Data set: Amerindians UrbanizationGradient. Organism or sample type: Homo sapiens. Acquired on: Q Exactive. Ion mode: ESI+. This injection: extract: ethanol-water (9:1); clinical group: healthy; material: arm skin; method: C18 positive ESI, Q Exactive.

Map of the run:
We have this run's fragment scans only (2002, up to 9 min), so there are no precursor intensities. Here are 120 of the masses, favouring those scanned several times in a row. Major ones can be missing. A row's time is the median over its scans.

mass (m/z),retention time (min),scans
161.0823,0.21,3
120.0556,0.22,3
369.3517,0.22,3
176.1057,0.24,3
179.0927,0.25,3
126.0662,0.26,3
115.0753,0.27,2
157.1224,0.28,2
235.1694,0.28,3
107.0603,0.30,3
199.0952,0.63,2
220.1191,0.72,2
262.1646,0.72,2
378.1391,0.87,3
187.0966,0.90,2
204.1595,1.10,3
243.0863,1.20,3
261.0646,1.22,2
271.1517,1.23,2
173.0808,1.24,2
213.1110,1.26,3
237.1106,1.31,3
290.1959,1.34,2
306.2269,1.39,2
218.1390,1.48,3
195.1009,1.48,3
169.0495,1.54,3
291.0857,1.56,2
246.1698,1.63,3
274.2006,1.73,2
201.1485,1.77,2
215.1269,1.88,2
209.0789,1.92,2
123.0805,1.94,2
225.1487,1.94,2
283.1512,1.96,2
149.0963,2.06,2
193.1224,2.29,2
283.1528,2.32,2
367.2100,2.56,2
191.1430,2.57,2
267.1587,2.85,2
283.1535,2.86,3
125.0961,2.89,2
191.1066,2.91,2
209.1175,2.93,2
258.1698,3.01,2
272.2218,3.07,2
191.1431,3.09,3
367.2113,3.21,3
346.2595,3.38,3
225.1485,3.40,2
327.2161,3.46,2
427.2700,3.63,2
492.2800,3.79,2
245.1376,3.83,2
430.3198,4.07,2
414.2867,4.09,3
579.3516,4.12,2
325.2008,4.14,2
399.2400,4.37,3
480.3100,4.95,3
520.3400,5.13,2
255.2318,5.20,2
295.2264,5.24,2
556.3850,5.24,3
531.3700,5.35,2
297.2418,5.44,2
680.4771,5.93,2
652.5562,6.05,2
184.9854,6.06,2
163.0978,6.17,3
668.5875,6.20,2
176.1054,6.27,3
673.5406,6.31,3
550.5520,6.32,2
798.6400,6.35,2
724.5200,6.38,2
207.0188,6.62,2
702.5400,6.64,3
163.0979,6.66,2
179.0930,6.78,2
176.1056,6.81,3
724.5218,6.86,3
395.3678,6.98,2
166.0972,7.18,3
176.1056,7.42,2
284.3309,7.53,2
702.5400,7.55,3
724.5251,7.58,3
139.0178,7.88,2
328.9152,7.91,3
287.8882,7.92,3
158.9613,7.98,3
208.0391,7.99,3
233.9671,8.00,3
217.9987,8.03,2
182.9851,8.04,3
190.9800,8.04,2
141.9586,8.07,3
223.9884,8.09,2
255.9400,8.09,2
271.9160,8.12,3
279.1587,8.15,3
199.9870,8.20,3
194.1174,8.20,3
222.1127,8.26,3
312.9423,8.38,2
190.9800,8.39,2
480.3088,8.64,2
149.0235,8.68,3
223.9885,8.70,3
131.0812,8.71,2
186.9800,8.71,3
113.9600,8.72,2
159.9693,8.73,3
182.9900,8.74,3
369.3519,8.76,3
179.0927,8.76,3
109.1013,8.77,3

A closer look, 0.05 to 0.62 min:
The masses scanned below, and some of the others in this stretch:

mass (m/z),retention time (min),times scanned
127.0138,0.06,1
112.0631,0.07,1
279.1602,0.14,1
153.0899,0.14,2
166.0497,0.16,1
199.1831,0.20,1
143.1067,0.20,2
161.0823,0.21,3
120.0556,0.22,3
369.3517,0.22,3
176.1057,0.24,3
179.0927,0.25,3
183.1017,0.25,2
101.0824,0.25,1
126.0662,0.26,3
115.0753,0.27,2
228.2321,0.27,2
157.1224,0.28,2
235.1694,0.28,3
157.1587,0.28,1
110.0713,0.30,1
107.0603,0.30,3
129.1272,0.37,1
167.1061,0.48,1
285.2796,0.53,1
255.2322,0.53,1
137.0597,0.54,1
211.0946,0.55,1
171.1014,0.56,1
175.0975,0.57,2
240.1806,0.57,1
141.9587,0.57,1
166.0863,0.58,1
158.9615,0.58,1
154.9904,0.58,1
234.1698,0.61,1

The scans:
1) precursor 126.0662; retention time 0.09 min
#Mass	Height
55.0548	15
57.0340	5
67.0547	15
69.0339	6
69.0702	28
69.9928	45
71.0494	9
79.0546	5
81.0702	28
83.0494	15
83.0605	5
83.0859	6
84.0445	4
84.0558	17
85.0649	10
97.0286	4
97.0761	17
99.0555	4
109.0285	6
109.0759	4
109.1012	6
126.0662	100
Ion formula C5H8N3O+; adduct and structure open. This scan alone may not settle the call.

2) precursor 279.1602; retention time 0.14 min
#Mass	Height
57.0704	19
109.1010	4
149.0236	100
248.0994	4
Ion formula probably C16H23O4+. Class: Benzene and substituted derivatives.
Peaks: m/z 149.0236 C8H5O3+ (C8H18O lost); m/z 57.0704 C4H9+

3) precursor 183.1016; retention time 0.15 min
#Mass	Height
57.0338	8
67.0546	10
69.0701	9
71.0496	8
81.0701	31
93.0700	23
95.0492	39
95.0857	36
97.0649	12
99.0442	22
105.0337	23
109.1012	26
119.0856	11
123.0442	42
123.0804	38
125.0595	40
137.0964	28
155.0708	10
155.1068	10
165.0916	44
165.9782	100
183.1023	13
Likely formula C10H14O3 ([M+H]+, ion C10H15O3+).
Peaks: m/z 183.1023 precursor; m/z 165.0916 C10H13O2+ (H2O lost); m/z 155.1068 C9H15O2+ (CO lost); m/z 155.0708 C8H11O3+ (C2H4 lost); m/z 137.0964 C9H13O+ (CH2O2 lost); m/z 125.0595 C7H9O2+ (C3H6O lost); m/z 123.0442 C7H7O2+ (C3H8O lost); m/z 119.0856 C9H11+ (CH2O2 + H2O lost); m/z 109.1012 C8H13+ (C2H2O3 lost); m/z 105.0337 C7H5O+; m/z 99.0442 C5H7O2+ (C5H8O lost); m/z 97.0649 C6H9O+ (C4H6O2 lost); m/z 95.0857 C7H11+ (C3H4O3 lost); m/z 95.0492 C6H7O+ (C4H8O2 lost); m/z 93.0700 C7H9+ (C3H6O3 lost); m/z 81.0701 C6H9+ (C4H6O3 lost); m/z 71.0496 C4H7O+ (C6H8O2 lost); m/z 69.0701 C5H9+ (C5H6O3 lost); m/z 67.0546 C5H7+ (C5H8O3 lost); m/z 57.0338 C3H5O+ (C7H10O2 lost)

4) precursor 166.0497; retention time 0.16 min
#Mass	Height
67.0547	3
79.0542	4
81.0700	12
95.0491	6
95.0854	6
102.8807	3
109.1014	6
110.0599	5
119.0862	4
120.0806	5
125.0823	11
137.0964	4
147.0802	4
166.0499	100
Ion formula probably C8H8NO3+. This scan alone may not settle the call.

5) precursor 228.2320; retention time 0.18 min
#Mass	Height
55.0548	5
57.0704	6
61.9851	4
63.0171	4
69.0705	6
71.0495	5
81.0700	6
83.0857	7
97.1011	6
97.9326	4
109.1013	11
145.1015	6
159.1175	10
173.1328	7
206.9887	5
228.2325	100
Ion formula probably C14H30NO+.
Peaks: m/z 228.2325 precursor; m/z 109.1013 C8H13+; m/z 97.1011 C7H13+ (C7H17NO lost); m/z 83.0857 C6H11+ (C8H19NO lost); m/z 81.0700 C6H9+; m/z 71.0495 C4H7O+ (C10H23N lost); m/z 69.0705 C5H9+ (C9H21NO lost); m/z 57.0704 C4H9+ (C10H21NO lost); m/z 55.0548 C4H7+ (C10H23NO lost)

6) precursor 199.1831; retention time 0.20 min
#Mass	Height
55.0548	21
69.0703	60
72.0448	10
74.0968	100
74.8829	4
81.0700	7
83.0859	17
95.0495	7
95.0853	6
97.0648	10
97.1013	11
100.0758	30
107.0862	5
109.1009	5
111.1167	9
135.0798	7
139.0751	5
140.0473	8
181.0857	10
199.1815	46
Fragments with one fitting formula: 55.0548 C4H7+.

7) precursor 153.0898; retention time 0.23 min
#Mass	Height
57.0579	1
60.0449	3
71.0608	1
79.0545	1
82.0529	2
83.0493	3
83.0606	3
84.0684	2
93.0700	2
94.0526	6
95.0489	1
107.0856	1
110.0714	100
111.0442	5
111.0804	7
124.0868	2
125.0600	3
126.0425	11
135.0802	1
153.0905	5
Likely formula C9H12O2 ([M+H]+, ion C9H13O2+).

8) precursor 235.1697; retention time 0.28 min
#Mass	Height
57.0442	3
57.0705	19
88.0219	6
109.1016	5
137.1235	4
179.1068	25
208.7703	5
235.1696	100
[M+H]+ of C15H22O2; probably 3,5-Ditert-butyl-4-hydroxybenzaldehyde, CC(C)(C)c1cc(C=O)cc(C(C)(C)C)c1O or a near isomer.
Chance of each structure for C15H22O2 [M+H]+: 3,5-Ditert-butyl-4-hydroxybenzaldehyde, CC(C)(C)c1cc(C=O)cc(C(C)(C)C)c1O (0.48); 3,5-Di-tert-butylsalicylaldehyde, CC(C)(C)c1cc(C=O)c(O)c(C(C)(C)C)c1 (0.09); not listed (0.43)
Peaks: m/z 235.1696 precursor; m/z 179.1068 C11H15O2+ (C4H8 lost); m/z 109.1016 C8H13+ (C7H10O2 lost); m/z 57.0705 C4H9+ (C11H14O2 lost)

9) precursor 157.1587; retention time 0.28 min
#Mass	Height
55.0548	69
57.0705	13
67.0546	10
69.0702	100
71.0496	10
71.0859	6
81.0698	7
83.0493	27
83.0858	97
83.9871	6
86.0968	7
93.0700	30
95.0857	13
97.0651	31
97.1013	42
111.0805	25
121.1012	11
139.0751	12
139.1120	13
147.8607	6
Likely formula C10H20O ([M+H]+, ion C10H21O+).
Peaks: m/z 97.1013 C7H13+ (C3H8O lost); m/z 95.0857 C7H11+; m/z 83.0858 C6H11+ (C4H10O lost); m/z 81.0698 C6H9+; m/z 71.0859 C5H11+ (C5H10O lost); m/z 71.0496 C4H7O+ (C6H14 lost); m/z 69.0702 C5H9+ (C5H12O lost); m/z 67.0546 C5H7+; m/z 57.0705 C4H9+ (C6H12O lost); m/z 55.0548 C4H7+ (C6H14O lost)

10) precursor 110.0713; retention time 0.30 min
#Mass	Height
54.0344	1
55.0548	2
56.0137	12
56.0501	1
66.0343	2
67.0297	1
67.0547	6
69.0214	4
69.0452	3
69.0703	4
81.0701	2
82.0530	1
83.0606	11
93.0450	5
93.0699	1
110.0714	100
Likely formula C5H7N3 ([M+H]+, ion C5H8N3+).

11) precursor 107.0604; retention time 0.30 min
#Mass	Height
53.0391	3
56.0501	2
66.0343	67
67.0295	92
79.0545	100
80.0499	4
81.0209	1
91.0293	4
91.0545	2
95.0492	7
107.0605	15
Ion formula C6H7N2+; adduct and structure open.
Peaks: m/z 107.0605 precursor; m/z 91.0293 C5H3N2+ (CH4 lost); m/z 80.0499 C5H6N+ (HCN lost); m/z 67.0295 C3H3N2+ (C3H4 lost); m/z 66.0343 C4H4N+ (C2H3N lost)

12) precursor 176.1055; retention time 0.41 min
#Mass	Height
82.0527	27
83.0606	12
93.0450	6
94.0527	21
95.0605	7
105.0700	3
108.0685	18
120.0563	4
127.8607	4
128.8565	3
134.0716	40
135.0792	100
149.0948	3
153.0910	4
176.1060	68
Ion formula probably C9H15NNaO+. Another ion of the same compound would help confirm this.

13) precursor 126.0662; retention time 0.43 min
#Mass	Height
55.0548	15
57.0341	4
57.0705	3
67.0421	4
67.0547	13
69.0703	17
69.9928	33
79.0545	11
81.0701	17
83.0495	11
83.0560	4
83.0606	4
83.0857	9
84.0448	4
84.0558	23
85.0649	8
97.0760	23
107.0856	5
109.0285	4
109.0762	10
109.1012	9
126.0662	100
Ion formula C5H8N3O+; adduct and structure open. This scan alone may not settle the call.

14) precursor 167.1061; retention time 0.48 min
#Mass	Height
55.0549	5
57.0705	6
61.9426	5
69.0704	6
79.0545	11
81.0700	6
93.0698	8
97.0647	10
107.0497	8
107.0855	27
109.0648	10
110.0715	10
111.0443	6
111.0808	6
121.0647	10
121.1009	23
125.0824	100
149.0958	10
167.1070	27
Ion formula C10H15O2+; adduct and structure open.

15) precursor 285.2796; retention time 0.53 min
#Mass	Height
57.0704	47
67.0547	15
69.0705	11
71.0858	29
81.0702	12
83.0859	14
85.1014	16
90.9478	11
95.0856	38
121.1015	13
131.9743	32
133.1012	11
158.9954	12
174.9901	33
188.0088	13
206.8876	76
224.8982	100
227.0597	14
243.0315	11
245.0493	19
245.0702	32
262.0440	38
Ion formula probably C18H37O2+. Much of the strong signal is not assigned to this ion.

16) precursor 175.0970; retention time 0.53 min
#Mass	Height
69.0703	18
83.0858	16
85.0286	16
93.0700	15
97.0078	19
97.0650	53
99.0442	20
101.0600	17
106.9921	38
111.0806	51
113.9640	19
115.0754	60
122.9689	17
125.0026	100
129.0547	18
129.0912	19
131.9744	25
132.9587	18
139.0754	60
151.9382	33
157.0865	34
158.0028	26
Likely formula C8H14O4 ([M+H]+, ion C8H15O4+).
Peaks: m/z 157.0865 C8H13O3+ (H2O lost); m/z 139.0754 C8H11O2+ (2 H2O lost); m/z 129.0912 C7H13O2+ (CH2O2 lost); m/z 129.0547 C6H9O3+ (C2H6O lost); m/z 115.0754 C6H11O2+ (C2H4O2 lost); m/z 111.0806 C7H11O+ (CH2O2 + H2O lost); m/z 101.0600 C5H9O2+ (C3H6O2 lost); m/z 99.0442 C5H7O2+ (C3H8O2 lost); m/z 97.0650 C6H9O+ (C2H6O3 lost); m/z 93.0700 C7H9+; m/z 85.0286 C4H5O2+ (C4H10O2 lost); m/z 83.0858 C6H11+ (C2H4O4 lost); m/z 69.0703 C5H9+ (C3H6O4 lost)

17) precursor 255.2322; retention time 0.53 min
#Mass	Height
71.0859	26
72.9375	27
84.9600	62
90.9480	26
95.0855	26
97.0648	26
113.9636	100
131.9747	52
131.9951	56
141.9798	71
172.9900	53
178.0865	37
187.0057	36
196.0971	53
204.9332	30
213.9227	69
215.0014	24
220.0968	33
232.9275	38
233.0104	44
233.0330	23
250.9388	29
Fragments with one fitting formula: 95.0855 C7H11+, 71.0859 C5H11+.

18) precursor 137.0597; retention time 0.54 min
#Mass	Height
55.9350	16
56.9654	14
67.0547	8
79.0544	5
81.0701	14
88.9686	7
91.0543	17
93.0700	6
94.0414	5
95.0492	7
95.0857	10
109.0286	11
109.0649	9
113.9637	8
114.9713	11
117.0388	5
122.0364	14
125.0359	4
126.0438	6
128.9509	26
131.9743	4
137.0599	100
Ion formula probably C8H9O2+.

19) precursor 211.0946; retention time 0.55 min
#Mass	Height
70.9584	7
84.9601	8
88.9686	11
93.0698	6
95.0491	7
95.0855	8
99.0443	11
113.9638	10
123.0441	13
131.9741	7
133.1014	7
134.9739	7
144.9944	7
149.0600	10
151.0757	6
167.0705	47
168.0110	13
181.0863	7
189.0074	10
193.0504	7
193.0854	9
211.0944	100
Ion formula probably C9H16NaO4+. The call may need more than this one scan.

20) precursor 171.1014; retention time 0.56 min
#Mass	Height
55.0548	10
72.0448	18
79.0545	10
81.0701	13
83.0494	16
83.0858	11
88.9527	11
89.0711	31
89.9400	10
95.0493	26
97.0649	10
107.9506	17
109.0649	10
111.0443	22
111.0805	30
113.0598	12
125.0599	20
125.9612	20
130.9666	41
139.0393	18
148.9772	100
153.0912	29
Likely formula C9H14O3 ([M+H]+, ion C9H15O3+). Much of the strong signal is not assigned to this ion.

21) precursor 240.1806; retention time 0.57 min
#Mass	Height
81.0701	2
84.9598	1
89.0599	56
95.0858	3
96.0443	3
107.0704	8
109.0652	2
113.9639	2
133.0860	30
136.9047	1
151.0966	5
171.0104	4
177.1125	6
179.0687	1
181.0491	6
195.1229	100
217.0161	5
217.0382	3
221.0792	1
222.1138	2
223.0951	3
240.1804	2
[M+NH4]+ of C10H22O5, probably 3,6,9,12-Tetraoxatetradecan-1-ol, CCOCCOCCOCCOCCO. Class: Organooxygen compounds.
Chance of each structure for C10H22O5 [M+NH4]+: 3,6,9,12-Tetraoxatetradecan-1-ol, CCOCCOCCOCCOCCO (0.71); not listed (0.29)
Peaks: m/z 240.1804 precursor; m/z 195.1229 C8H19O5+ (C2H7N lost); m/z 177.1125 C8H17O4+; m/z 151.0966 C6H15O4+ from *OCCOCCOCCO; m/z 107.0704 C4H11O3+ from *OCCOCCO; m/z 89.0599 C4H9O2+

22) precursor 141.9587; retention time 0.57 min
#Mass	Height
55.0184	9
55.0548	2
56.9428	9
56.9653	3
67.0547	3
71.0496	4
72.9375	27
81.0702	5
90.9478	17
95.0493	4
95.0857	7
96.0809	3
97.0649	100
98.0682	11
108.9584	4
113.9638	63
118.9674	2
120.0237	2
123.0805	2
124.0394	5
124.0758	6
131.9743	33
Likely iron adduct ion: FeC3H4NO2+.

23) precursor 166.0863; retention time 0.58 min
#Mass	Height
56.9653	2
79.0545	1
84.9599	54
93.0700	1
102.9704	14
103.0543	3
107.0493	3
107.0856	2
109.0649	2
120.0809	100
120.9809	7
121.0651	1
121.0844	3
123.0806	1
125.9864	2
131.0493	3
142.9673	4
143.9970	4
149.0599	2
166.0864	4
[M+H]+ of C9H11NO2, probably Phenylalanine, NC(Cc1ccccc1)C(=O)O.
Chance of each structure for C9H11NO2 [M+H]+: Phenylalanine, NC(Cc1ccccc1)C(=O)O (0.83); not listed (0.17)
Peaks: m/z 166.0864 precursor; m/z 120.0809 C8H10N+ phenylalanine immonium

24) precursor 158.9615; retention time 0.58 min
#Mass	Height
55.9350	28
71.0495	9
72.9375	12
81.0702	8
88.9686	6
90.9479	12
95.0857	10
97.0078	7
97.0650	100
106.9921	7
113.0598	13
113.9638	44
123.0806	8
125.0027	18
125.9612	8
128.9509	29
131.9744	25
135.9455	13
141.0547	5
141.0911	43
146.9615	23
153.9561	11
Likely salt cluster ion.

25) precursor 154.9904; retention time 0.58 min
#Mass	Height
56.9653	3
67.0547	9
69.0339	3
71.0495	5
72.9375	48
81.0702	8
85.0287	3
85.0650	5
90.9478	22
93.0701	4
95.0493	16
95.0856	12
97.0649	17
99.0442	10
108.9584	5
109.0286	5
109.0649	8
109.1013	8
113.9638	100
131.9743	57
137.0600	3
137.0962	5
Likely inorganic or metal-containing ion.

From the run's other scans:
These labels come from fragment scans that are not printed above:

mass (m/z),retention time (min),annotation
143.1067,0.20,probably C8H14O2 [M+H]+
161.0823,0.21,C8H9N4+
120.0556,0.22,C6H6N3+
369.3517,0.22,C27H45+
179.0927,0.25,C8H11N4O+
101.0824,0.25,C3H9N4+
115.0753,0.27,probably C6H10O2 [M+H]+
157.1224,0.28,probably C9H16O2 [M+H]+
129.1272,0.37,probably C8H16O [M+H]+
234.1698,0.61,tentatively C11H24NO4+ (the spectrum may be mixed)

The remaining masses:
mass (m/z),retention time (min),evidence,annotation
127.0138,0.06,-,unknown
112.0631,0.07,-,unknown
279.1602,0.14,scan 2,tentatively C16H23O4+
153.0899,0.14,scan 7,probably C9H12O2 [M+H]+
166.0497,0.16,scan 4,tentatively C8H8NO3+
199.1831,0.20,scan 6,unknown
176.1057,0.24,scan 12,tentatively C9H15NNaO+
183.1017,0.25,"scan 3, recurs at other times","probably C10H14O3 [M+H]+ (perhaps background, or a peak's tail)"
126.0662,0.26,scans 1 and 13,probably C5H8N3O+
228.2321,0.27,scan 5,tentatively C14H30NO+
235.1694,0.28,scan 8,"likely 3,5-Ditert-butyl-4-hydroxybenzaldehyde or an isomer, C15H22O2 [M+H]+, usually a lab contaminant"
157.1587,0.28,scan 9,probably C10H20O [M+H]+
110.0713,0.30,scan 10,probably C5H7N3 [M+H]+
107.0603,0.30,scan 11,C6H7N2+
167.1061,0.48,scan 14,probably C10H15O2+
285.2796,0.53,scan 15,tentatively C18H37O2+ (the spectrum may be mixed)
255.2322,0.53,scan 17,unknown
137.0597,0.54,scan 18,tentatively C8H9O2+
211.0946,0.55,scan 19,tentatively C9H16NaO4+
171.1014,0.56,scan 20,probably C9H14O3 [M+H]+ (the spectrum may be mixed)
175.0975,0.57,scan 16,probably C8H14O4 [M+H]+
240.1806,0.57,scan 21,"likely 3,6,9,12-Tetraoxatetradecan-1-ol, C10H22O5 [M+NH4]+, usually a lab contaminant"
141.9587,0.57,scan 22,probably an iron adduct ion
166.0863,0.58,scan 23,"likely Phenylalanine, C9H11NO2 [M+H]+"
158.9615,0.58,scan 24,probably a salt cluster ion
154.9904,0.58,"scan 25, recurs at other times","probably an inorganic or metal-containing ion (perhaps background, or a peak's tail)"